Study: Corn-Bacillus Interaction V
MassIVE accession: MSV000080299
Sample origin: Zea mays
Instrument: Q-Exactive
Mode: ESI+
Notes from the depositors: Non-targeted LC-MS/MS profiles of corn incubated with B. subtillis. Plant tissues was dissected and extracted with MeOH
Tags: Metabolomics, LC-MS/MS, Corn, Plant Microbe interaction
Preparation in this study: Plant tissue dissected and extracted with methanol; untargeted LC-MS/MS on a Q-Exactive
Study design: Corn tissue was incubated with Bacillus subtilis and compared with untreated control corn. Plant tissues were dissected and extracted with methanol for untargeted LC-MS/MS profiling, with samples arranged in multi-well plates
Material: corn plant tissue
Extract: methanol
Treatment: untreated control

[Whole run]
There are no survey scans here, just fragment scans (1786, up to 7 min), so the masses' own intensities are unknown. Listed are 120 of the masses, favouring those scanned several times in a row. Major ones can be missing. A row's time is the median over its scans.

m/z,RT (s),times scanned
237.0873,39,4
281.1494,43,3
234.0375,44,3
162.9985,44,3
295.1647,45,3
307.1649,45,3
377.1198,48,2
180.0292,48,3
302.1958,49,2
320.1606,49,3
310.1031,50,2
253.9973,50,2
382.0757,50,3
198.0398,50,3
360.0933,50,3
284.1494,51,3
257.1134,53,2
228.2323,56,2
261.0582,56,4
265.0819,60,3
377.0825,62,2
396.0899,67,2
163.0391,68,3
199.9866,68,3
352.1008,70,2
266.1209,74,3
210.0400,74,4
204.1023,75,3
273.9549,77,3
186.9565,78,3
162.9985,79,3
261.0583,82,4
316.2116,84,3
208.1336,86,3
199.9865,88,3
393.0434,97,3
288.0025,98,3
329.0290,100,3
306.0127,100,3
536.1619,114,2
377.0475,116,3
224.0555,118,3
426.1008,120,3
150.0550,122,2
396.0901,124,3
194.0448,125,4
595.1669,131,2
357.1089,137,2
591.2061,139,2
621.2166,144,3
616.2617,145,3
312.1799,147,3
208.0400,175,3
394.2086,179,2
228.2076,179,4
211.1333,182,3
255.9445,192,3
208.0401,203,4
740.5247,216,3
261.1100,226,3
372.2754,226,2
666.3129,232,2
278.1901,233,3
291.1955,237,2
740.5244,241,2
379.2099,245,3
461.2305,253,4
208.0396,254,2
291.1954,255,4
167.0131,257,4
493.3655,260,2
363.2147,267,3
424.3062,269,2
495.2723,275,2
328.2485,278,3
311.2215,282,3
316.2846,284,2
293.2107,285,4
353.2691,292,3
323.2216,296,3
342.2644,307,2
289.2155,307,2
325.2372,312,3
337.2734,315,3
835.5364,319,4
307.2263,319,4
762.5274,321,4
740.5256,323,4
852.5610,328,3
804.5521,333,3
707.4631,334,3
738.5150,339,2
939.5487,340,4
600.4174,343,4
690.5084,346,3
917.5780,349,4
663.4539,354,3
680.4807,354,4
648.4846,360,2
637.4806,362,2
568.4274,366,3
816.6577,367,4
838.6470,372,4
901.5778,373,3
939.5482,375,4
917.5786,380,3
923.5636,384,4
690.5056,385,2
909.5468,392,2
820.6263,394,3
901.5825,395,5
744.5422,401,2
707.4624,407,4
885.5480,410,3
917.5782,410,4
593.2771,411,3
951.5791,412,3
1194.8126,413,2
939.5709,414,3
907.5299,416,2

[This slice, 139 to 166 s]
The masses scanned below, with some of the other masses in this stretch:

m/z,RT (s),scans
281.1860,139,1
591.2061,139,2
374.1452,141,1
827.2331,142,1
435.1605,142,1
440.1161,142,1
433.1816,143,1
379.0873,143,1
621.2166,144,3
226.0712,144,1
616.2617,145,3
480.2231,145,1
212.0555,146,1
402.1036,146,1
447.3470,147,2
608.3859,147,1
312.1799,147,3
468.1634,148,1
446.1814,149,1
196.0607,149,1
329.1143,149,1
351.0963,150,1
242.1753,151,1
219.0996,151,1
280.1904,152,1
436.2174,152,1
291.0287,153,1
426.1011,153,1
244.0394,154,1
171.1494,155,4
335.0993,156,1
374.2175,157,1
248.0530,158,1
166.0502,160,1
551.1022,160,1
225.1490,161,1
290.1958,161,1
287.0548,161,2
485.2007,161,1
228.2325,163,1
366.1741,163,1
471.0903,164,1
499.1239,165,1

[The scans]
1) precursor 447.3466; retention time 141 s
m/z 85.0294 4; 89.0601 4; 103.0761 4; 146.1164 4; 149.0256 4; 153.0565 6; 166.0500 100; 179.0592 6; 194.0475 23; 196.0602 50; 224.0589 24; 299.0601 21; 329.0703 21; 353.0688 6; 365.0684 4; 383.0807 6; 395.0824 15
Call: Tentative composition C28H47O4+. A better scan would help confirm this. Some main peaks are unassigned, so the spectrum may be mixed.

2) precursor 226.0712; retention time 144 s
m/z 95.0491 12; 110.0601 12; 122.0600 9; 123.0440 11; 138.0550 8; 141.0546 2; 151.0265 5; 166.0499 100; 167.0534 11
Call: Ion formula C10H12NO5+; adduct and structure open. (p = 1.00).
Fragment ions: 95.0491 C6H7O+ loss of C4H5NO4; 110.0601 C6H8NO+ loss of C4H4O4; 122.0600 C7H8NO+ loss of C3H4O4; 123.0440 C7H7O2+ loss of C3H5NO3; 138.0550 C7H8NO2+ loss of C3H4O3; 166.0499 C8H8NO3+ loss of C2H4O2

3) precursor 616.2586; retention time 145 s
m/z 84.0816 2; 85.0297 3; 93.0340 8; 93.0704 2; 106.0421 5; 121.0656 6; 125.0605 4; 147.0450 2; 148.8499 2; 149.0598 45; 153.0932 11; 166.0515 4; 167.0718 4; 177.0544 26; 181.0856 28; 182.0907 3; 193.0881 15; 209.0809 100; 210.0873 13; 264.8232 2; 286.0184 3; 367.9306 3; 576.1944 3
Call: Tentatively COc1cc(C(O)C(COC2OC(CO)C(O)C(O)C2O)Oc2c(OC)cc(C=CCO)cc2OC)cc(OC)c1O or a related isomer (C28H38O14, [M+NH4]+). (p = 0.52).
Possible structures for C28H38O14 [M+NH4]+ (probability): 0.07 COc1cc(C(O)C(COC2OC(CO)C(O)C(O)C2O)Oc2c(OC)cc(C=CCO)cc2OC)cc(OC)c1O; 0.04 COc1cc(C=CCO)cc(OC)c1OC(CO)C(O)c1cc(OC)c(OC2OC(CO)C(O)C(O)C2O)c(OC)c1; 0.03 COc1cc(C(O)C(COC2C(O)OC(CO)C(O)C2O)Oc2c(OC)cc(C=CCO)cc2OC)cc(OC)c1O; 0.86 not listed
Fragment ions: 93.0340 C6H5O+; 121.0656 C8H9O+; 149.0598 C9H9O2+; 177.0544 C10H9O3+; 181.0856 C10H13O3+; 193.0881 C14H11N+•; 209.0809 C11H13O4+

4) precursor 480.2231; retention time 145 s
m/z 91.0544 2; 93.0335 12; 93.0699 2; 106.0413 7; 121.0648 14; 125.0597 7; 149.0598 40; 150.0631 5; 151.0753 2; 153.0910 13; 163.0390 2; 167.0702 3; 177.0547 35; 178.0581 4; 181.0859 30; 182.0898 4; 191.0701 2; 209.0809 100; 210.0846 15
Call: Likely formula C24H30O9 ([M+NH4]+, ion C24H34NO9+). (p = 0.96).
Fragment ions: 93.0335 C6H5O+; 121.0648 C8H9O+; 125.0597 C7H9O2+; 149.0598 C9H9O2+; 153.0910 C9H13O2+; 177.0547 C10H9O3+; 181.0859 C10H13O3+; 209.0809 C11H13O4+

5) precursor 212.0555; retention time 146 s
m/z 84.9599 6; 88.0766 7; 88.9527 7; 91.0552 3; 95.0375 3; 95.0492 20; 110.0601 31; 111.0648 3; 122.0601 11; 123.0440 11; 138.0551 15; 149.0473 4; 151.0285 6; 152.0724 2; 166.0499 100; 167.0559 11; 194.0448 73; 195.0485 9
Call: [M+H]+ of C9H9NO5, probably DIMBOA, COc1ccc2c(c1)OC(O)C(=O)N2O. (p = 0.79). Likely class: Benzoxazines.
Possible structures for C9H9NO5 [M+H]+ (probability): 0.79 DIMBOA, COc1ccc2c(c1)OC(O)C(=O)N2O; 0.21 not listed
Fragment ions: 95.0492 C6H7O+ loss of C3H3NO4; 110.0601 C6H8NO+ loss of C3H2O4; 122.0601 C7H8NO+ loss of C2H2O4; 123.0440 C7H7O2+ loss of C2H3NO3; 138.0551 C7H8NO2+ loss of C2H2O3; 166.0499 C8H8NO3+ loss of CH2O2; 194.0448 C9H8NO4+ loss of H2O

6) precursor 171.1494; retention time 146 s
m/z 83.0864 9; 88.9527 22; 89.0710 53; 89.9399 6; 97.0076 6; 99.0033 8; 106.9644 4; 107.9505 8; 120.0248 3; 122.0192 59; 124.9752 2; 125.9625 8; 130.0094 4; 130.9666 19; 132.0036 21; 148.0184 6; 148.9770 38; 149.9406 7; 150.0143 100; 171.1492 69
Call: Tentative composition C9H19N2O+. This ion alone may not settle the call. Some main peaks are unassigned, so the spectrum may be mixed.

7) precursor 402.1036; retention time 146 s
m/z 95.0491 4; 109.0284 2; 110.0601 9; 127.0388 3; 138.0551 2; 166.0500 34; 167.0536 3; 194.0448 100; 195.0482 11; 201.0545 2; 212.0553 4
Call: Likely formula C16H19NO11 ([M+H]+, ion C16H20NO11+). (p = 0.99).
Fragment ions: 110.0601 C6H8NO+; 166.0500 C8H8NO3+; 194.0448 C9H8NO4+; 212.0553 C9H10NO5+ loss of C7H10O6

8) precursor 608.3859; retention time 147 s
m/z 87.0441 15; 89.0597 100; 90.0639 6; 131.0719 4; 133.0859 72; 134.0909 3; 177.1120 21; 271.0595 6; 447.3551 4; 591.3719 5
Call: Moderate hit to HO-PEG13-OH, OCCOCCOCCOCCOCCOCCOCCOCCOCCOCCOCCOCCOCCO; C26H54O14 as [M+NH4]+. The formula is firmer than the structure.
Fragment ions: 87.0441 C4H7O2+; 89.0597 C4H9O2+; 133.0859 C6H13O3+; 177.1120 C8H17O4+

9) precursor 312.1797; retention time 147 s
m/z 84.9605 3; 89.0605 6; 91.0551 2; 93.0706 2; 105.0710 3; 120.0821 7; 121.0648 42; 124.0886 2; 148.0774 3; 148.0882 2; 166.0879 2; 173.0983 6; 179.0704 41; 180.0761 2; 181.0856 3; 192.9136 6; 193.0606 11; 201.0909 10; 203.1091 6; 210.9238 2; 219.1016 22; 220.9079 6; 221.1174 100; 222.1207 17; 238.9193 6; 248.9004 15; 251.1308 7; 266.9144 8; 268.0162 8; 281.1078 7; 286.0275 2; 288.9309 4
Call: Precursor loses C3H9NO2 to 221.1174. Fragments with one fitting formula: 89.0605 C4H9O2+. Formula candidates: C16H26NO5+ 0.22.

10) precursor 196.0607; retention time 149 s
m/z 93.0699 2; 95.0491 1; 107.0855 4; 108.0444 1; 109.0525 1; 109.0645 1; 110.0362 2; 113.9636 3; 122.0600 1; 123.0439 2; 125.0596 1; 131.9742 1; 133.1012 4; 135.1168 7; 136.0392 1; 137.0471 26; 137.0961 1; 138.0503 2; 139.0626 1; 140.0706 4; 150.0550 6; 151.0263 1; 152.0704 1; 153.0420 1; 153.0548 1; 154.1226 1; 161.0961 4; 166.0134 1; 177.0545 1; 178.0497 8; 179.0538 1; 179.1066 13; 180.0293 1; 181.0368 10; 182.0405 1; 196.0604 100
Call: Likely formula C9H9NO4 ([M+H]+, ion C9H10NO4+). (p = 0.98).
Possible structures for C9H9NO4 [M+H]+ (probability): 0.08 5,6-dimethoxy-1H-2,1-benzoxazol-3-one, COc1cc2[nH]oc(=O)c2cc1OC; 0.06 5,6-dimethoxy-3H-1,3-benzoxazol-2-one, COc1cc2[nH]c(=O)oc2cc1OC; 0.06 2-Hydroxy-6,7-dimethoxybenzoxazole, COc1ccc2[nH]c(=O)oc2c1OC; 0.80 not listed
Fragment ions: 93.0699 C7H9+ loss of C2HNO4; 122.0600 C7H8NO+ loss of C2H2O3; 123.0439 C7H7O2+ loss of C2H3NO2; 136.0392 C7H6NO2+ loss of C2H4O2; 137.0471 C7H7NO2+•; 140.0706 C7H10NO2+ loss of C2O2; 150.0550 C8H8NO2+ loss of CH2O2; 152.0704 C8H10NO2+ loss of CO2; 166.0134 C7H4NO4+ loss of C2H6; 178.0497 C9H8NO3+ loss of H2O; 181.0368 C8H7NO4+•; 196.0604 precursor

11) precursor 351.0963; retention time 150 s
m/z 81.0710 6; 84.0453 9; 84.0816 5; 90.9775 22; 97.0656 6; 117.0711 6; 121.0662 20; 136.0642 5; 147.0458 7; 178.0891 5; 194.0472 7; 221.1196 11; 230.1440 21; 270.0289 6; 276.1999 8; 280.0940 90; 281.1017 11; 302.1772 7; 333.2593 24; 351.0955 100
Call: Fragments with one fitting formula: 97.0656 C6H9O+, 84.0816 C5H10N+, 84.0453 C4H6NO+.

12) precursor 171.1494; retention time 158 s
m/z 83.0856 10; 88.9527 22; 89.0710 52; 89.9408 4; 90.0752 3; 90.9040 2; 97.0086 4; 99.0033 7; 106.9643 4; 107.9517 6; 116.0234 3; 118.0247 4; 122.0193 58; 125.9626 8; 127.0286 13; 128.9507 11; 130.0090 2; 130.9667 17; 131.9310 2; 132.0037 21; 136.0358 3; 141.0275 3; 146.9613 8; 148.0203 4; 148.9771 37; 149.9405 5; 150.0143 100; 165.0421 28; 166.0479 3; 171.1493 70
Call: Tentative composition C9H19N2O+. The call may need more than this one scan. Some main peaks are unassigned, so the spectrum may be mixed.

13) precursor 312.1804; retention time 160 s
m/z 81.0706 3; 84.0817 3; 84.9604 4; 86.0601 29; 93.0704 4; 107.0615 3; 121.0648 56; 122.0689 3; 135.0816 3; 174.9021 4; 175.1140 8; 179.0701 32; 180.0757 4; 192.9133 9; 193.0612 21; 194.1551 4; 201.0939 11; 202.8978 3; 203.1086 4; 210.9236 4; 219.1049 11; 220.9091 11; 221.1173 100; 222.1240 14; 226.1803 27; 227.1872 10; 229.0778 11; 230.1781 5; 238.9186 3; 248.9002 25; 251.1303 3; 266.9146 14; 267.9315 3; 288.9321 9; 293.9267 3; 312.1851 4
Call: Tentative composition C16H26NO5+. (p = 0.58).
Fragment ions: 121.0648 C8H9O+ loss of C8H17NO4; 179.0701 C10H11O3+ loss of C6H15NO2; 221.1173 C13H17O3+ loss of C3H9NO2; 222.1240 C13H18O3+•; 226.1803 C13H24NO2+ loss of C3H2O3

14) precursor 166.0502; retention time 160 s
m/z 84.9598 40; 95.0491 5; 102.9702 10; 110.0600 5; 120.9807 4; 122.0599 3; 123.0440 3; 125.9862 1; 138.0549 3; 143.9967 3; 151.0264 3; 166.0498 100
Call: Probably not a sample metabolite as such: calcium adduct ion, CaC2H12N3O3+. (p = 0.59)

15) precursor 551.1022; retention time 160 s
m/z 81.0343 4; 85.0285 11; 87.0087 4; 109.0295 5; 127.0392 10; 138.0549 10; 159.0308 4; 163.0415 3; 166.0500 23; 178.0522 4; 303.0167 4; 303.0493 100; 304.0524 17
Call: Likely formula C24H22O15 ([M+H]+, ion C24H23O15+). (p = 0.94).
Fragment ions: 85.0285 C4H5O2+; 109.0295 C6H5O2+; 127.0392 C6H7O3+; 303.0493 C15H11O7+

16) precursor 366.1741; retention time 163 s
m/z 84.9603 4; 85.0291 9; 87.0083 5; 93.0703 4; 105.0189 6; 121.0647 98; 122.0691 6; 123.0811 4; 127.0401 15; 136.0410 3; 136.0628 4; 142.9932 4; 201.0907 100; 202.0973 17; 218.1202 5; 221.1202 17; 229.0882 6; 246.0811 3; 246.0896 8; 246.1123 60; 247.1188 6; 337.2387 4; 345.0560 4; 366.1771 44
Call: Tentative composition C15H28NO9+. A better scan would help confirm this. (p = 0.86).
Fragment ions: 85.0291 C4H5O2+; 87.0083 C3H3O3+; 93.0703 C7H9+; 105.0189 C3H5O4+; 121.0647 C8H9O+; 123.0811 C8H11O+; 201.0907 C13H13O2+; 246.1123 C14H16NO3+; 247.1188 C11H19O6+ loss of C4H9NO3; 366.1771 precursor

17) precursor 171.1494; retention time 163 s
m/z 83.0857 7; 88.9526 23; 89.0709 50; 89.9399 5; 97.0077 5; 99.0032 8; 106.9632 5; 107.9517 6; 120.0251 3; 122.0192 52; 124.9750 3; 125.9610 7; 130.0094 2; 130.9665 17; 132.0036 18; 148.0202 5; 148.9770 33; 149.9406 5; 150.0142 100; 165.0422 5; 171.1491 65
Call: Tentative composition C9H19N2O+. The call may need more than this one scan. Some main peaks are unassigned, so the spectrum may be mixed.

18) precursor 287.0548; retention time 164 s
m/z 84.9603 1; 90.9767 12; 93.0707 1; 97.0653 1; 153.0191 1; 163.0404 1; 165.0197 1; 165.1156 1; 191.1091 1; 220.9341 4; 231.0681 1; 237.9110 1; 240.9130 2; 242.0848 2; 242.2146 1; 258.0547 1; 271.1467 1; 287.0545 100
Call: Likely inorganic or metal-containing ion. (p = 0.80)

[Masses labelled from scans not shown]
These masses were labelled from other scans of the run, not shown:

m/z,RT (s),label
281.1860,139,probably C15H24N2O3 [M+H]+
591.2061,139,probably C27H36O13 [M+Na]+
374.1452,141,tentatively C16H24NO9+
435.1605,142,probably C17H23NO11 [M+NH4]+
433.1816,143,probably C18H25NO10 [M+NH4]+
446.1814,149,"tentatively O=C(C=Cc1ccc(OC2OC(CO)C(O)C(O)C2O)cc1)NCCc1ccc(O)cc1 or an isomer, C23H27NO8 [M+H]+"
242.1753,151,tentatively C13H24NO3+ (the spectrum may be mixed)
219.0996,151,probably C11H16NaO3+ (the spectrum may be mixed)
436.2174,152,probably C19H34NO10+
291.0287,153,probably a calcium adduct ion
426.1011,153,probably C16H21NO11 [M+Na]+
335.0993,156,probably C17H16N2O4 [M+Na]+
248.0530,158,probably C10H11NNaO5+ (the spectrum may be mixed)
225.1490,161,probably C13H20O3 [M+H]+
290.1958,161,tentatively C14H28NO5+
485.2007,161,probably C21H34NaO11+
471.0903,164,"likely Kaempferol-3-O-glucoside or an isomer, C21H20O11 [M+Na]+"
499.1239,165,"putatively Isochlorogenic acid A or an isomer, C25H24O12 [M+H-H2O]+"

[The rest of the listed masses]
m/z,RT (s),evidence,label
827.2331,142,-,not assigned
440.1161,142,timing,probably [M+Na]+ of the molecule that gives 435.1605 (C17H23NO11)
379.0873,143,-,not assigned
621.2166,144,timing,probably [M+Na]+ of the molecule that gives 616.2617 (C28H38O14)
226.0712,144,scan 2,C10H12NO5+
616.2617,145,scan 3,"tentatively COc1cc(C(O)C(COC2OC(CO)C(O)C(O)C2O)Oc2c(OC)cc(C=CCO)cc2OC)cc(OC)c1O or an isomer, C28H38O14 [M+NH4]+"
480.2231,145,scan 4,probably C24H30O9 [M+NH4]+
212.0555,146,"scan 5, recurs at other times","likely DIMBOA, C9H9NO5 [M+H]+ (perhaps background, or a peak's tail)"
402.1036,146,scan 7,probably C16H19NO11 [M+H]+
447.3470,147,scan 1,tentatively C28H47O4+ (the spectrum may be mixed)
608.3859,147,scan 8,"tentatively HO-PEG13-OH or an isomer, C26H54O14 [M+NH4]+, usually a lab contaminant"
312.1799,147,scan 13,tentatively C16H26NO5+
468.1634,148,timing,probably [M+Na]+ of the molecule that gives 446.1814 (C23H27NO8)
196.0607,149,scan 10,probably C9H9NO4 [M+H]+
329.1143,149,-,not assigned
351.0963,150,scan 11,not assigned
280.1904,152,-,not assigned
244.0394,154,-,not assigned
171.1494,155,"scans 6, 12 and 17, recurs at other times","tentatively C9H19N2O+ (the spectrum may be mixed) (perhaps background, or a peak's tail)"
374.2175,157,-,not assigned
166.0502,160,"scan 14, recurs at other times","probably a calcium adduct ion (perhaps background, or a peak's tail)"
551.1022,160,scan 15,probably C24H22O15 [M+H]+
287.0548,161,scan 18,probably an inorganic or metal-containing ion
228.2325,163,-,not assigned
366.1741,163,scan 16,tentatively C15H28NO9+

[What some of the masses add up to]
- At 142 s, 2 masses probably come from one molecule, C17H23NO11: 435.1605 [M+NH4]+ and 440.1161 [M+Na]+.
- At 145 s, 2 masses probably come from one molecule, tentatively COc1cc(C(O)C(COC2OC(CO)C(O)C(O)C2O)Oc2c(OC)cc(C=CCO)cc2OC)cc(OC)c1O or an isomer (C28H38O14): 616.2617 [M+NH4]+ and 621.2166 [M+Na]+.
- At 149 s, 2 masses probably come from one molecule, tentatively O=C(C=Cc1ccc(OC2OC(CO)C(O)C(O)C2O)cc1)NCCc1ccc(O)cc1 or an isomer (C23H27NO8): 446.1814 [M+H]+ and 468.1634 [M+Na]+.